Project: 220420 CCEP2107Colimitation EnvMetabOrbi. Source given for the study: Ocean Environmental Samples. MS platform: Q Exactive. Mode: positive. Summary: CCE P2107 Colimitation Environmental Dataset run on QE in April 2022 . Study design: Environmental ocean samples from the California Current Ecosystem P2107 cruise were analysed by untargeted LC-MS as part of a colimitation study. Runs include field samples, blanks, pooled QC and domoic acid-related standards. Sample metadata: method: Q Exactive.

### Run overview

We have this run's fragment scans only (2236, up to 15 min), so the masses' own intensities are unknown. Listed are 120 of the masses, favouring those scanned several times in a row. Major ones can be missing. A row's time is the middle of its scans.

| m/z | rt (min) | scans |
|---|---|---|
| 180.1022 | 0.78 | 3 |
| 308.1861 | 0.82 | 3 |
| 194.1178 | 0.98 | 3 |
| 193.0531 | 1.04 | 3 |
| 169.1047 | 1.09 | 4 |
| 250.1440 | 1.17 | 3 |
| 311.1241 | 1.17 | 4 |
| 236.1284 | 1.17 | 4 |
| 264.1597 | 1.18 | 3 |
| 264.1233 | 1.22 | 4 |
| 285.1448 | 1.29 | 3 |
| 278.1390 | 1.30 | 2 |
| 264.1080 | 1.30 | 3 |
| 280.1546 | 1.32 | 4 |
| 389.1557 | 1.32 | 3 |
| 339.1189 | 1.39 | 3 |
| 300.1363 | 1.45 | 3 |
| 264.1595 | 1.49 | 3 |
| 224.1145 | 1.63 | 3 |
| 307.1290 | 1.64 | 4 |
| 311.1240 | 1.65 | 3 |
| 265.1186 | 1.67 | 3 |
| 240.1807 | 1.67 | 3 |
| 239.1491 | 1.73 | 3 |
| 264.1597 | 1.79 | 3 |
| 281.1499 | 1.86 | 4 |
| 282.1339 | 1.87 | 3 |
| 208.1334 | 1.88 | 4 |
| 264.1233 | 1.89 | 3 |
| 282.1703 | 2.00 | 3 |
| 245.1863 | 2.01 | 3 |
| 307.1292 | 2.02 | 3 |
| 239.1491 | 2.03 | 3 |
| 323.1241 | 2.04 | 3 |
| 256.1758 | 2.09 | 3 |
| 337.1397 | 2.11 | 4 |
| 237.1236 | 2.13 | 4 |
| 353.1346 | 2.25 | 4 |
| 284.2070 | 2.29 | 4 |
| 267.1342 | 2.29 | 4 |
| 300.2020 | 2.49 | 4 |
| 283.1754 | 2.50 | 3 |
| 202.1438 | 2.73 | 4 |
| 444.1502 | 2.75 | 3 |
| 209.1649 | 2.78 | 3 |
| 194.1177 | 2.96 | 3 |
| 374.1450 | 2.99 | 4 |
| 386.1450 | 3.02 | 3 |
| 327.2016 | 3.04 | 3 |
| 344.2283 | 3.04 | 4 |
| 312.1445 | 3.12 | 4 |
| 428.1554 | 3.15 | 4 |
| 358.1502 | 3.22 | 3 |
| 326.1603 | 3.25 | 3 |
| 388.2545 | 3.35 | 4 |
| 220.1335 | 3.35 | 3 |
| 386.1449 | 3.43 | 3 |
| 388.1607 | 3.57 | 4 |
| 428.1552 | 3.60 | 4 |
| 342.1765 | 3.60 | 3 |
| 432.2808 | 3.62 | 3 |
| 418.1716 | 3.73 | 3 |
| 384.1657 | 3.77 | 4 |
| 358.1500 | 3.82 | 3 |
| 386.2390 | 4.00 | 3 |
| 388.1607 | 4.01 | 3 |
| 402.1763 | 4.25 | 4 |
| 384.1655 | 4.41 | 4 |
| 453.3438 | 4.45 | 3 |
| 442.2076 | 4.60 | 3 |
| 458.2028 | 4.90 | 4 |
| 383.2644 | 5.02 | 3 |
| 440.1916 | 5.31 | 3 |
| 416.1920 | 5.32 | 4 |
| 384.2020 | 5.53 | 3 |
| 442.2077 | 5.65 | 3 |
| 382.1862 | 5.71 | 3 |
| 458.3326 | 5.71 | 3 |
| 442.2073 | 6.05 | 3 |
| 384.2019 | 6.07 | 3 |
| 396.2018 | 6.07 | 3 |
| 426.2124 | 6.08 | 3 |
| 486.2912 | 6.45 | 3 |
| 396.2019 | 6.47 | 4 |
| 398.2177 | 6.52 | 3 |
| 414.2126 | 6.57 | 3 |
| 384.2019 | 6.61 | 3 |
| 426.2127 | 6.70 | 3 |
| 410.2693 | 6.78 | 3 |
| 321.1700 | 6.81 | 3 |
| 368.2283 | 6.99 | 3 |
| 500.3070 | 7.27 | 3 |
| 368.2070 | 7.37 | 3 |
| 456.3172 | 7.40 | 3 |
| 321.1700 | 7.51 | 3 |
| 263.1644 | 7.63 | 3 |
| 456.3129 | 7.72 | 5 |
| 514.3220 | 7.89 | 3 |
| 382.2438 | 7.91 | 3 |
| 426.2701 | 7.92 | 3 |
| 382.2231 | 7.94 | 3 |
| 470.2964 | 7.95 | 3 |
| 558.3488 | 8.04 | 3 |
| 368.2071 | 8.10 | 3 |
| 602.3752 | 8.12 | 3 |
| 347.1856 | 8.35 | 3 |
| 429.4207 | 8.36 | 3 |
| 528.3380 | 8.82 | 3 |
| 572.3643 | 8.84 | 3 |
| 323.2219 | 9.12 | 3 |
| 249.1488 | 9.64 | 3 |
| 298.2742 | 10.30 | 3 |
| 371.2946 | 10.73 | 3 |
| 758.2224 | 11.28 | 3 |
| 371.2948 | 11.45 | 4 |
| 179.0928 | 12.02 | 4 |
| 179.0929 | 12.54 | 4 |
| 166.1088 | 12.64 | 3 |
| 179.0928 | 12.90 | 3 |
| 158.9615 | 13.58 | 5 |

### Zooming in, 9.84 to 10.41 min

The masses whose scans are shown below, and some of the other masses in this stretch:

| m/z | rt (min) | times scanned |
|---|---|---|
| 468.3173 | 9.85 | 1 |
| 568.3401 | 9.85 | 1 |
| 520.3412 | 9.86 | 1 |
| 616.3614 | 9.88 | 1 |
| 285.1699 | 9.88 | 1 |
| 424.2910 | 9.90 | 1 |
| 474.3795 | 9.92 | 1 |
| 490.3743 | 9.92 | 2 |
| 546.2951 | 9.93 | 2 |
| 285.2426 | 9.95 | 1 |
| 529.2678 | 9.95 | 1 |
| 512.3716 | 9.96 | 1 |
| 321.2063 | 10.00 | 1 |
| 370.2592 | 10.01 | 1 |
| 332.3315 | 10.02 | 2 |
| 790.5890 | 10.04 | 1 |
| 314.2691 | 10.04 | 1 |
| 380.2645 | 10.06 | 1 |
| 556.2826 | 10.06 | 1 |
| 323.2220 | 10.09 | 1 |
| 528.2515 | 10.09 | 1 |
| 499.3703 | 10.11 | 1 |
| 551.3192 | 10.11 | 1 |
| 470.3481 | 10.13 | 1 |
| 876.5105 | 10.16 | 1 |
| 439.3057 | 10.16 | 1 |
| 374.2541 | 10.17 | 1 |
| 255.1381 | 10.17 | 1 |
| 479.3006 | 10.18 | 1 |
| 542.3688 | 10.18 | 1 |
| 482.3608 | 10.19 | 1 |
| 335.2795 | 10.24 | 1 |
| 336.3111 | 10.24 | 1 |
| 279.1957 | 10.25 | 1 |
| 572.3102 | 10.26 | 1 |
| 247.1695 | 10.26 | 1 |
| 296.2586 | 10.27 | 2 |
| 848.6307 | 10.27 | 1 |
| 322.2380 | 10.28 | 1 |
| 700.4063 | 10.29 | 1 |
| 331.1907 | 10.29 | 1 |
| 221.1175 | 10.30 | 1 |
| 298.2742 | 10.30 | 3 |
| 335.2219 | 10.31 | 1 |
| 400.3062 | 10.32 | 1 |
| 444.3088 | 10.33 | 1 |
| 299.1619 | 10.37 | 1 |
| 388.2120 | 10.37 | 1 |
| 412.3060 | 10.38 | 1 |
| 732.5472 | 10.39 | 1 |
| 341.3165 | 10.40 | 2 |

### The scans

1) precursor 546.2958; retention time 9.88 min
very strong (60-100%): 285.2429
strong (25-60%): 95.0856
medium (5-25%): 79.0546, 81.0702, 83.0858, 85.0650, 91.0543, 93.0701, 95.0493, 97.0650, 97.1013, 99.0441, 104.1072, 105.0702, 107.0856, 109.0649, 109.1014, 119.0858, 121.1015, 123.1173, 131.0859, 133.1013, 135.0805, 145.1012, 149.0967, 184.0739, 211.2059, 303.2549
Tentatively the lipid SQMG 14:0 (C23H44O11S, [M+NH4]+). Confidence 0.52.
Annotated peaks:
- 79.0546 = C6H7+
- 81.0702 = C6H9+
- 83.0858 = C6H11+
- 85.0650 = C5H9O+
- 91.0543 = C7H7+
- 93.0701 = C7H9+
- 95.0493 = C6H7O+
- 95.0856 = C7H11+
- 97.0650 = C6H9O+
- 97.1013 = C7H13+
- 99.0441 = C5H7O2+
- 105.0702 = C8H9+
- 107.0856 = C8H11+
- 109.0649 = C7H9O+
- 109.1014 = C8H13+
- 119.0858 = C9H11+
- 121.1015 = C9H13+
- 123.1173 = C9H15+
- 131.0859 = C10H11+
- 133.1013 = C10H13+
- 135.0805 = C9H11O+
- 145.1012 = C11H13+
- 149.0967 = C10H13O+
- 211.2059 = C14H27O+
- 285.2429 = C17H33O3+

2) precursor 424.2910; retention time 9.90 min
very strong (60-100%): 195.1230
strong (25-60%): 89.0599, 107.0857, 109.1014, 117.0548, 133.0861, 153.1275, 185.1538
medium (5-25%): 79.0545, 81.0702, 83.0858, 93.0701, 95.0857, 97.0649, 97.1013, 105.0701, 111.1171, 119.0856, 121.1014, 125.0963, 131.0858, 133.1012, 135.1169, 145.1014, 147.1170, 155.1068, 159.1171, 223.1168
Ion C20H42NO8+, likely [M+NH4]+ of C20H38O8; structure open. This scan alone may not settle the call. Confidence 0.91.
Annotated peaks:
- 79.0545 = C6H7+
- 81.0702 = C6H9+
- 83.0858 = C6H11+
- 89.0599 = C4H9O2+
- 93.0701 = C7H9+
- 95.0857 = C7H11+
- 97.0649 = C6H9O+
- 97.1013 = C7H13+
- 105.0701 = C8H9+
- 107.0857 = C8H11+
- 109.1014 = C8H13+
- 111.1171 = C8H15+
- 117.0548 = C5H9O3+
- 119.0856 = C9H11+
- 121.1014 = C9H13+
- 125.0963 = C8H13O+
- 131.0858 = C10H11+
- 133.0861 = C6H13O3+
- 133.1012 = C10H13+
- 135.1169 = C10H15+
- 145.1014 = C11H13+
- 147.1170 = C11H15+
- 153.1275 = C10H17O+
- 155.1068 = C9H15O2+
- 159.1171 = C12H15+
- 185.1538 = C11H21O2+
- 195.1230 = C8H19O5+

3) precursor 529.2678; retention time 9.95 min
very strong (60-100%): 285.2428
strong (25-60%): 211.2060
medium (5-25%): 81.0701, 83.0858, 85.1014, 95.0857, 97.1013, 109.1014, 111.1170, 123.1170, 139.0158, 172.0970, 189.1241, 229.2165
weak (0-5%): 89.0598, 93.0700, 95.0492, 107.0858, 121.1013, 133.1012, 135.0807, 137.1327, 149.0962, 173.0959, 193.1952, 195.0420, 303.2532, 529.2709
Appears at about the same time as scan 1, and together they fit one molecule, C23H44O11S, as [M+NH4]+ there and [M+H]+ here. Probably SQMG 14:0, C23H44O11S, as [M+H]+. Confidence 0.81.
Annotated peaks:
- 81.0701 = C6H9+
- 83.0858 = C6H11+
- 85.1014 = C6H13+
- 95.0857 = C7H11+
- 97.1013 = C7H13+
- 109.1014 = C8H13+
- 111.1170 = C8H15+
- 123.1170 = C9H15+
- 137.1327 = C10H17+
- 211.2060 = C14H27O+
- 229.2165 = C14H29O2+
- 285.2428 = C17H33O3+
- 529.2709 = C23H45O11S+ precursor

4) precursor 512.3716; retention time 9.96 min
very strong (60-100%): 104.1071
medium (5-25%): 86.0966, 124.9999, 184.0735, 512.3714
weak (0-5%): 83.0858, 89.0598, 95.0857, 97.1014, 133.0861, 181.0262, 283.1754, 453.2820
Composition C25H55NO7P+; not identified further. Confidence 0.94.
Annotated peaks:
- 86.0966 = C5H12N+
- 104.1071 = C5H14NO+
- 124.9999 = C2H6O4P+
- 184.0735 = C5H15NO4P+
- 512.3714 = C25H55NO7P+ precursor

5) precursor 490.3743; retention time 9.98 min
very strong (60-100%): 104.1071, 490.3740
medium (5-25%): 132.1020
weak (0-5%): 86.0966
[M+H]+ of C26H51NO7; probably LDGCC 16:0, CCCCCCCCCCCCCCCC(=O)OCC(O)COC(OCC[N+](C)(C)C)C(=O)[O-] or a near isomer. Confidence 0.84.
Annotated peaks:
- 104.1071 = C5H14NO+
- 132.1020 = C6H14NO2+
- 490.3740 = C26H52NO7+ precursor

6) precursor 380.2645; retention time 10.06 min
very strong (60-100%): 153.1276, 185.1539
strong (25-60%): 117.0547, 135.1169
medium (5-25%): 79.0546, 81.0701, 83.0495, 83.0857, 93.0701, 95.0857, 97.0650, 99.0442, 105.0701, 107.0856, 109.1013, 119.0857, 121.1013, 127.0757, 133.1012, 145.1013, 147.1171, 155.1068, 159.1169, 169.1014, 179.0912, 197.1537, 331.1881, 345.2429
Ion C18H38NO7+, likely [M+NH4]+ of C18H34O7; structure open. Confidence 0.98.
Annotated peaks:
- 79.0546 = C6H7+
- 81.0701 = C6H9+
- 83.0495 = C5H7O+
- 83.0857 = C6H11+
- 93.0701 = C7H9+
- 95.0857 = C7H11+
- 97.0650 = C6H9O+
- 99.0442 = C5H7O2+
- 105.0701 = C8H9+
- 107.0856 = C8H11+
- 109.1013 = C8H13+
- 117.0547 = C5H9O3+
- 119.0857 = C9H11+
- 121.1013 = C9H13+
- 127.0757 = C7H11O2+
- 133.1012 = C10H13+
- 135.1169 = C10H15+
- 145.1013 = C11H13+
- 147.1171 = C11H15+
- 153.1276 = C10H17O+
- 155.1068 = C9H15O2+
- 159.1169 = C12H15+
- 169.1014 = C13H13+
- 179.0912 = C7H15O5+
- 185.1539 = C11H21O2+
- 197.1537 = C12H21O2+

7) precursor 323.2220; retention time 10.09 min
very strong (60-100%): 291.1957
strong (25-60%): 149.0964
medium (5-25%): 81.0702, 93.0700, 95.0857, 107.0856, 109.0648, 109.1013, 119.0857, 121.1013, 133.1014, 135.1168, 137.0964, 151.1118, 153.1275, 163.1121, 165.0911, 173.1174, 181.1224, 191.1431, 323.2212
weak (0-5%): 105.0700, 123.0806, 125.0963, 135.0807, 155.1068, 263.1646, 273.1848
Tentatively the lipid FA 18:4;O2 methyl ester (C19H30O4, [M+H]+). Confidence 0.55.
Annotated peaks:
- 81.0702 = C6H9+
- 93.0700 = C7H9+
- 95.0857 = C7H11+
- 105.0700 = C8H9+
- 107.0856 = C8H11+
- 109.0648 = C7H9O+
- 109.1013 = C8H13+
- 119.0857 = C9H11+
- 121.1013 = C9H13+
- 123.0806 = C8H11O+
- 125.0963 = C8H13O+
- 133.1014 = C10H13+
- 135.0807 = C9H11O+
- 135.1168 = C10H15+
- 137.0964 = C9H13O+
- 149.0964 = C10H13O+
- 151.1118 = C10H15O+
- 153.1275 = C10H17O+
- 155.1068 = C9H15O2+
- 163.1121 = C11H15O+
- 165.0911 = C10H13O2+
- 173.1174 = C9H17O3+
- 181.1224 = C11H17O2+
- 191.1431 = C13H19O+
- 263.1646 = C16H23O3+
- 273.1848 = C18H25O2+
- 291.1957 = C18H27O3+
- 323.2212 = C19H31O4+ precursor

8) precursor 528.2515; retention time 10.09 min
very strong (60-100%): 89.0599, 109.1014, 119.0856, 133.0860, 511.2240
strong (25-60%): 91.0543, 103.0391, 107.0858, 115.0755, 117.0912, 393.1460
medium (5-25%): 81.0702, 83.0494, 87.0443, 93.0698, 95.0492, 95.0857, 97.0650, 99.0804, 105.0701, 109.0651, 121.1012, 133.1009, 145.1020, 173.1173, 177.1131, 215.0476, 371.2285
Tentative composition C29H39NO6P+. This scan alone may not settle the call. Confidence 0.74.
Annotated peaks:
- 81.0702 = C6H9+
- 83.0494 = C5H7O+
- 87.0443 = C4H7O2+
- 91.0543 = C7H7+
- 93.0698 = C7H9+
- 95.0492 = C6H7O+
- 95.0857 = C7H11+
- 97.0650 = C6H9O+
- 99.0804 = C6H11O+
- 103.0391 = C4H7O3+
- 105.0701 = C8H9+
- 107.0858 = C8H11+
- 109.0651 = C7H9O+
- 109.1014 = C8H13+
- 115.0755 = C6H11O2+
- 117.0912 = C6H13O2+
- 119.0856 = C9H11+
- 121.1012 = C9H13+
- 133.1009 = C10H13+
- 145.1020 = C11H13+
- 173.1173 = C9H17O3+
- 215.0476 = C9H12O4P+
- 393.1460 = C20H26O6P+
- 511.2240 = C29H36O6P+

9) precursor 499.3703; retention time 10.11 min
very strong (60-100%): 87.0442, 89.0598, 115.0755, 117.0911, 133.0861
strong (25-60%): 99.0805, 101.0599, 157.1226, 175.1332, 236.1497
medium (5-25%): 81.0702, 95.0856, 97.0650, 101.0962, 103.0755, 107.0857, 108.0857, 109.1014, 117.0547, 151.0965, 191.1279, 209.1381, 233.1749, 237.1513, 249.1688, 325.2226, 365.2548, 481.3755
Low-mass fragments fit 157.1226 C9H17O2+, 151.0965 C6H15O4+, 133.0861 C6H13O3+, 117.0911 C6H13O2+, 117.0547 C5H9O3+, 115.0755 C6H11O2+, 109.1014 C8H13+, 107.0857 C8H11+, 103.0755 C5H11O2+, 101.0962 C6H13O+, 101.0599 C5H9O2+, 99.0805 C6H11O+, 97.0650 C6H9O+, 95.0856 C7H11+, 89.0598 C4H9O2+, 87.0442 C4H7O2+, 81.0702 C6H9+. Commonly read as 133.0861 (polyethylene glycol unit), 89.0598 (polyethylene glycol unit), though other structures fit. No confident formula. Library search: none.

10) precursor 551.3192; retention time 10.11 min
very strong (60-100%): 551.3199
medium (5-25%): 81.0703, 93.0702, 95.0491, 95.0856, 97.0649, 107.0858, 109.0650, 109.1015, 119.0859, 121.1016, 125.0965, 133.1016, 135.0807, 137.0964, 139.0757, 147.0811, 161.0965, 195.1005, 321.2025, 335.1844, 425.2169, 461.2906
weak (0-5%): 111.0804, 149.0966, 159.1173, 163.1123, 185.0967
Low-mass fragments fit 163.1123 C11H15O+, 159.1173 C12H15+, 149.0966 C10H13O+, 139.0757 C8H11O2+, 137.0964 C9H13O+, 135.0807 C9H11O+, 133.1016 C10H13+, 125.0965 C8H13O+, 121.1016 C9H13+, 119.0859 C9H11+, 111.0804 C7H11O+, 109.1015 C8H13+, 109.0650 C7H9O+, 107.0858 C8H11+, 97.0649 C6H9O+, 95.0856 C7H11+, 95.0491 C6H7O+, 93.0702 C7H9+, 81.0703 C6H9+. No confident formula. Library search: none.

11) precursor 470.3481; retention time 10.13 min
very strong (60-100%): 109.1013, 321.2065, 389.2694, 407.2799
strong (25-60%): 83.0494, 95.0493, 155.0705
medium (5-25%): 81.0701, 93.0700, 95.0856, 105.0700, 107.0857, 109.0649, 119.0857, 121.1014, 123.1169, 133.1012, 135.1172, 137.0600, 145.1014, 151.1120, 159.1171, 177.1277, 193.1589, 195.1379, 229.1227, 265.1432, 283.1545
Tentative composition C26H48NO6+. Confidence 0.75.
Annotated peaks:
- 81.0701 = C6H9+
- 83.0494 = C5H7O+
- 93.0700 = C7H9+
- 95.0493 = C6H7O+
- 95.0856 = C7H11+
- 105.0700 = C8H9+
- 107.0857 = C8H11+
- 109.0649 = C7H9O+
- 109.1013 = C8H13+
- 119.0857 = C9H11+
- 121.1014 = C9H13+
- 123.1169 = C9H15+
- 133.1012 = C10H13+
- 135.1172 = C10H15+
- 137.0600 = C8H9O2+
- 145.1014 = C11H13+
- 151.1120 = C10H15O+
- 155.0705 = C8H11O3+
- 159.1171 = C12H15+
- 177.1277 = C12H17O+
- 193.1589 = C13H21O+
- 195.1379 = C12H19O2+
- 229.1227 = C15H17O2+
- 283.1545 = C15H23O5+
- 389.2694 = C24H37O4+
- 407.2799 = C24H39O5+

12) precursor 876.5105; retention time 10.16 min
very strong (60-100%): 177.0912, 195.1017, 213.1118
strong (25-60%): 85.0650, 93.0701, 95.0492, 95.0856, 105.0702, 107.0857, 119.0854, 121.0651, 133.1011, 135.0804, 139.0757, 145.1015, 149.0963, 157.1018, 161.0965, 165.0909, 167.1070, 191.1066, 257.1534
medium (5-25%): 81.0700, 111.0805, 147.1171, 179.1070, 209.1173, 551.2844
[M+NH4]+ of C47H70O14; a weak lead is CC1=CC(C)CC2(C)CCC(O2)C23CCC(C)(CC(O2)C2OC(C)(CC2=O)C2OC4(CCCC(O4)C(C)C(=O)OC4CC(C5(O)OCCC(C)C5O)OC4C=C1)CCC2O)O3 or something close to it. Confidence 0.51.
Annotated peaks:
- 81.0700 = C6H9+
- 85.0650 = C5H9O+
- 93.0701 = C7H9+
- 95.0492 = C6H7O+
- 95.0856 = C7H11+
- 105.0702 = C8H9+
- 107.0857 = C8H11+
- 111.0805 = C7H11O+
- 119.0854 = C9H11+
- 121.0651 = C8H9O+
- 133.1011 = C10H13+
- 135.0804 = C9H11O+
- 139.0757 = C8H11O2+
- 145.1015 = C11H13+
- 147.1171 = C11H15+
- 149.0963 = C10H13O+
- 157.1018 = C12H13+
- 161.0965 = C11H13O+
- 165.0909 = C10H13O2+
- 167.1070 = C10H15O2+
- 177.0912 = C11H13O2+
- 179.1070 = C11H15O2+
- 191.1066 = C12H15O2+
- 195.1017 = C11H15O3+
- 209.1173 = C12H17O3+
- 213.1118 = C11H17O4+
- 257.1534 = C17H21O2+
- 551.2844 = C29H43O10+

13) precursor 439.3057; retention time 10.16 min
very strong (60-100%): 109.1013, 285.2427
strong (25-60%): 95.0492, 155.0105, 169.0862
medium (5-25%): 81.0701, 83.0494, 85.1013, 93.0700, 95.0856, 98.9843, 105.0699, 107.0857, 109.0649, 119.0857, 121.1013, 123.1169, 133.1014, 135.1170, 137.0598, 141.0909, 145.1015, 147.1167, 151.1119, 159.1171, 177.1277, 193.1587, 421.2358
Ion C25H43O6+, likely [M+H]+ of C25H42O6; structure open. This scan alone may not settle the call. Confidence 0.89.
Annotated peaks:
- 81.0701 = C6H9+
- 83.0494 = C5H7O+
- 85.1013 = C6H13+
- 93.0700 = C7H9+
- 95.0492 = C6H7O+
- 95.0856 = C7H11+
- 105.0699 = C8H9+
- 107.0857 = C8H11+
- 109.0649 = C7H9O+
- 109.1013 = C8H13+
- 119.0857 = C9H11+
- 121.1013 = C9H13+
- 123.1169 = C9H15+
- 133.1014 = C10H13+
- 135.1170 = C10H15+
- 137.0598 = C8H9O2+
- 141.0909 = C8H13O2+
- 145.1015 = C11H13+
- 147.1167 = C11H15+
- 151.1119 = C10H15O+
- 159.1171 = C12H15+
- 169.0862 = C9H13O3+
- 177.1277 = C12H17O+
- 193.1587 = C13H21O+
- 285.2427 = C17H33O3+

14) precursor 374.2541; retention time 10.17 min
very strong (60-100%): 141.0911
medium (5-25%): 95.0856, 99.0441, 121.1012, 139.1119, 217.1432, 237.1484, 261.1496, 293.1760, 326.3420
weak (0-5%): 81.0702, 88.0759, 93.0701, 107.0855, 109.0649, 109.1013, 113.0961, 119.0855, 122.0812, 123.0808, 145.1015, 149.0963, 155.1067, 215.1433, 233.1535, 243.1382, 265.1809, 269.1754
Tentative composition C19H36NO6+. Confidence 0.66.
Annotated peaks:
- 81.0702 = C6H9+
- 95.0856 = C7H11+
- 99.0441 = C5H7O2+
- 121.1012 = C9H13+
- 139.1119 = C9H15O+
- 141.0911 = C8H13O2+
- 217.1432 = C11H21O4+
- 243.1382 = C16H19O2+
- 261.1496 = C16H21O3+
- 265.1809 = C16H25O3+
- 293.1760 = C17H25O4+

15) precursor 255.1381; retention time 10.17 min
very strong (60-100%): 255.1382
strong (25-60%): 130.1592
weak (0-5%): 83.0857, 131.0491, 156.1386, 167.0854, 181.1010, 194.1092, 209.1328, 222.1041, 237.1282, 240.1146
Tentative composition C17H19O2+. May be an in-source fragment.

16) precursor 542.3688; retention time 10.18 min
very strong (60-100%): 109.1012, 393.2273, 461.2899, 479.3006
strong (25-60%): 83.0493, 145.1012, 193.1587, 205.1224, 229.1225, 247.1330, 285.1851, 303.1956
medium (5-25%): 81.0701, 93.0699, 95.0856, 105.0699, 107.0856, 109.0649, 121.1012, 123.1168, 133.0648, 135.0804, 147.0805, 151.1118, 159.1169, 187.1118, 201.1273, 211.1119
Ion C29H52NO8+, likely [M+NH4]+ of C29H48O8; structure open. Confidence 0.88.
Annotated peaks:
- 81.0701 = C6H9+
- 83.0493 = C5H7O+
- 93.0699 = C7H9+
- 95.0856 = C7H11+
- 105.0699 = C8H9+
- 107.0856 = C8H11+
- 109.0649 = C7H9O+
- 109.1012 = C8H13+
- 121.1012 = C9H13+
- 123.1168 = C9H15+
- 133.0648 = C9H9O+
- 135.0804 = C9H11O+
- 145.1012 = C11H13+
- 147.0805 = C10H11O+
- 151.1118 = C10H15O+
- 159.1169 = C12H15+
- 187.1118 = C13H15O+
- 193.1587 = C13H21O+
- 201.1273 = C14H17O+
- 205.1224 = C13H17O2+
- 211.1119 = C15H15O+
- 229.1225 = C15H17O2+
- 247.1330 = C15H19O3+
- 285.1851 = C19H25O2+
- 461.2899 = C27H41O6+
- 479.3006 = C27H43O7+

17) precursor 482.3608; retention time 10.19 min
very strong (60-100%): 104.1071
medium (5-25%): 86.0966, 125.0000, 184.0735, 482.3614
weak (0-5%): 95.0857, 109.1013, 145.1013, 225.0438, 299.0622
Probably LPC O-16:0, C24H52NO6P, as [M+H]+. Confidence 0.84.
Annotated peaks:
- 86.0966 = C5H12N+
- 104.1071 = C5H14NO+
- 125.0000 = C2H6O4P+
- 184.0735 = C5H15NO4P+
- 482.3614 = C24H53NO6P+ precursor

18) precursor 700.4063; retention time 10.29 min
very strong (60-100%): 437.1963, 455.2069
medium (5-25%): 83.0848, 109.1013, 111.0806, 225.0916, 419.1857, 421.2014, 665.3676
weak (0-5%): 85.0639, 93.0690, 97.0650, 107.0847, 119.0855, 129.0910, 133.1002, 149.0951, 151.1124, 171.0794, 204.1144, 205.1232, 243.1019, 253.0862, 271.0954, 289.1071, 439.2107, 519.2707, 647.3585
Ion C39H58NO10+, likely [M+NH4]+ of C39H54O10; structure open. Confidence 0.91.
Annotated peaks:
- 83.0848 = C6H11+
- 109.1013 = C8H13+
- 111.0806 = C7H11O+
- 225.0916 = C15H13O2+
- 421.2014 = C26H29O5+
- 437.1963 = C26H29O6+
- 455.2069 = C26H31O7+
- 647.3585 = C39H51O8+
- 665.3676 = C39H53O9+

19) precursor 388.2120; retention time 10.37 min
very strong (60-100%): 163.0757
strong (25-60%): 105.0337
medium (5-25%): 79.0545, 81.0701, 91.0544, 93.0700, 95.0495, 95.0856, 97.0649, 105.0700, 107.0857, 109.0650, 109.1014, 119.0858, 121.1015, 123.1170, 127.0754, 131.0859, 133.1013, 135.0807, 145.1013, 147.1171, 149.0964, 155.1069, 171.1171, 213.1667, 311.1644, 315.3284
Composition C22H30NO5+; not identified further. Confidence 0.93.
Annotated peaks:
- 79.0545 = C6H7+
- 81.0701 = C6H9+
- 91.0544 = C7H7+
- 93.0700 = C7H9+
- 95.0495 = C6H7O+
- 95.0856 = C7H11+
- 97.0649 = C6H9O+
- 105.0337 = C7H5O+
- 105.0700 = C8H9+
- 107.0857 = C8H11+
- 109.0650 = C7H9O+
- 109.1014 = C8H13+
- 119.0858 = C9H11+
- 121.1015 = C9H13+
- 123.1170 = C9H15+
- 127.0754 = C7H11O2+
- 131.0859 = C10H11+
- 133.1013 = C10H13+
- 135.0807 = C9H11O+
- 145.1013 = C11H13+
- 147.1171 = C11H15+
- 149.0964 = C10H13O+
- 155.1069 = C9H15O2+
- 163.0757 = C10H11O2+
- 171.1171 = C13H15+
- 311.1644 = C20H23O3+

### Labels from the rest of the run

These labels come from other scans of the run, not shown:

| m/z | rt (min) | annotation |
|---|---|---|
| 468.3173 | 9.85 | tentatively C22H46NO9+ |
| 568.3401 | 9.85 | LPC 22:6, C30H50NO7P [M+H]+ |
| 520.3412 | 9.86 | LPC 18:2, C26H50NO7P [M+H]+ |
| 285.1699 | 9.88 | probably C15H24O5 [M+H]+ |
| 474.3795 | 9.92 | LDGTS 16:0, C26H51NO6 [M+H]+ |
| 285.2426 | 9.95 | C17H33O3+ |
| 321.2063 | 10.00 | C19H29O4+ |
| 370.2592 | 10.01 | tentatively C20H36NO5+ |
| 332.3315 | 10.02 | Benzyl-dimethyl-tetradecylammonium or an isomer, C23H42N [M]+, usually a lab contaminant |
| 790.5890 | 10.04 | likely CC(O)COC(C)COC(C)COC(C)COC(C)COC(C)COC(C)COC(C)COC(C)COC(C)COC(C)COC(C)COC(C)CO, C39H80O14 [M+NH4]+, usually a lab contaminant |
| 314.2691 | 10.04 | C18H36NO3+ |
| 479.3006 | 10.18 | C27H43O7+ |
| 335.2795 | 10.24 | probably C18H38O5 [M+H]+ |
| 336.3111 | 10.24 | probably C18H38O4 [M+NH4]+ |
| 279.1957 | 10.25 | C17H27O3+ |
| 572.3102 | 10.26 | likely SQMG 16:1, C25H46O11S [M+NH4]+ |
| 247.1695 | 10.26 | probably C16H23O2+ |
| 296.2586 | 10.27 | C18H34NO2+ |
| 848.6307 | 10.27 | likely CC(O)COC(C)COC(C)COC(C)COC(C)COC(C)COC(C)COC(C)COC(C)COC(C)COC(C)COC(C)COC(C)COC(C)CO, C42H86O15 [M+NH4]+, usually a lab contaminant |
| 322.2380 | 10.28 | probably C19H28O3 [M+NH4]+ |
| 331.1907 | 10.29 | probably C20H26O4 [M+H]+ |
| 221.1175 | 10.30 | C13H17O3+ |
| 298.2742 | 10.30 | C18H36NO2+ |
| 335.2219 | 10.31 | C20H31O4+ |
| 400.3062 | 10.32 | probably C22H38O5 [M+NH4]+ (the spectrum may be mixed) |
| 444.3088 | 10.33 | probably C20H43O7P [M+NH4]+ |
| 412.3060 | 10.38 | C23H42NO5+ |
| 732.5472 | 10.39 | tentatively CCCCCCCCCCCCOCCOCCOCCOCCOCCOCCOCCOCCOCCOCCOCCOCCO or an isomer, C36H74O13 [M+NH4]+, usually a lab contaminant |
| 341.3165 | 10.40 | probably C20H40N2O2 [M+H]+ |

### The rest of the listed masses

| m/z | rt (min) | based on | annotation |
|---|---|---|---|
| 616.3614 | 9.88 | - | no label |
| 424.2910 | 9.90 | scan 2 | probably C20H38O8 [M+NH4]+ |
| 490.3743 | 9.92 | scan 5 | likely LDGCC 16:0 or an isomer, C26H51NO7 [M+H]+ |
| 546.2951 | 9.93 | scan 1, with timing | probably [M+NH4]+ of the molecule that gives 529.2678 (likely SQMG 14:0) |
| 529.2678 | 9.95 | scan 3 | likely SQMG 14:0, C23H44O11S [M+H]+ |
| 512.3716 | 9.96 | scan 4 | C25H55NO7P+ |
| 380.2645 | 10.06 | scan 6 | probably C18H34O7 [M+NH4]+ |
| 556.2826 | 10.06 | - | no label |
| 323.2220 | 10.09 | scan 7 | tentatively FA 18:4;O2 methyl ester, C19H30O4 [M+H]+ |
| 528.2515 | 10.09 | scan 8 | tentatively C29H39NO6P+ |
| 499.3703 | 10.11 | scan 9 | no label |
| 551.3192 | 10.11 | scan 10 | no label |
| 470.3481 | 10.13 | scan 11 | tentatively C26H48NO6+ |
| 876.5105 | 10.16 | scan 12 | tentatively CC1=CC(C)CC2(C)CCC(O2)C23CCC(C)(CC(O2)C2OC(C)(CC2=O)C2OC4(CCCC(O4)C(C)C(=O)OC4CC(C5(O)OCCC(C)C5O)OC4C=C1)CCC2O)O3 or an isomer, C47H70O14 [M+NH4]+ |
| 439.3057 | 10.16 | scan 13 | probably C25H42O6 [M+H]+ |
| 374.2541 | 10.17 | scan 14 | tentatively C19H36NO6+ |
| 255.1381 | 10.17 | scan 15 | tentatively C17H19O2+ |
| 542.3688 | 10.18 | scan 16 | probably C29H48O8 [M+NH4]+ |
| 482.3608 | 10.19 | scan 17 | likely LPC O-16:0, C24H52NO6P [M+H]+ |
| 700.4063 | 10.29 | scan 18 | probably C39H54O10 [M+NH4]+ |
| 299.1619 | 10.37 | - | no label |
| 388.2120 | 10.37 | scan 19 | C22H30NO5+ |

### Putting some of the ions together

- At 9.95 min, 2 masses probably come from one molecule, likely SQMG 14:0 (C23H44O11S): 529.2678 [M+H]+ and 546.2951 [M+NH4]+.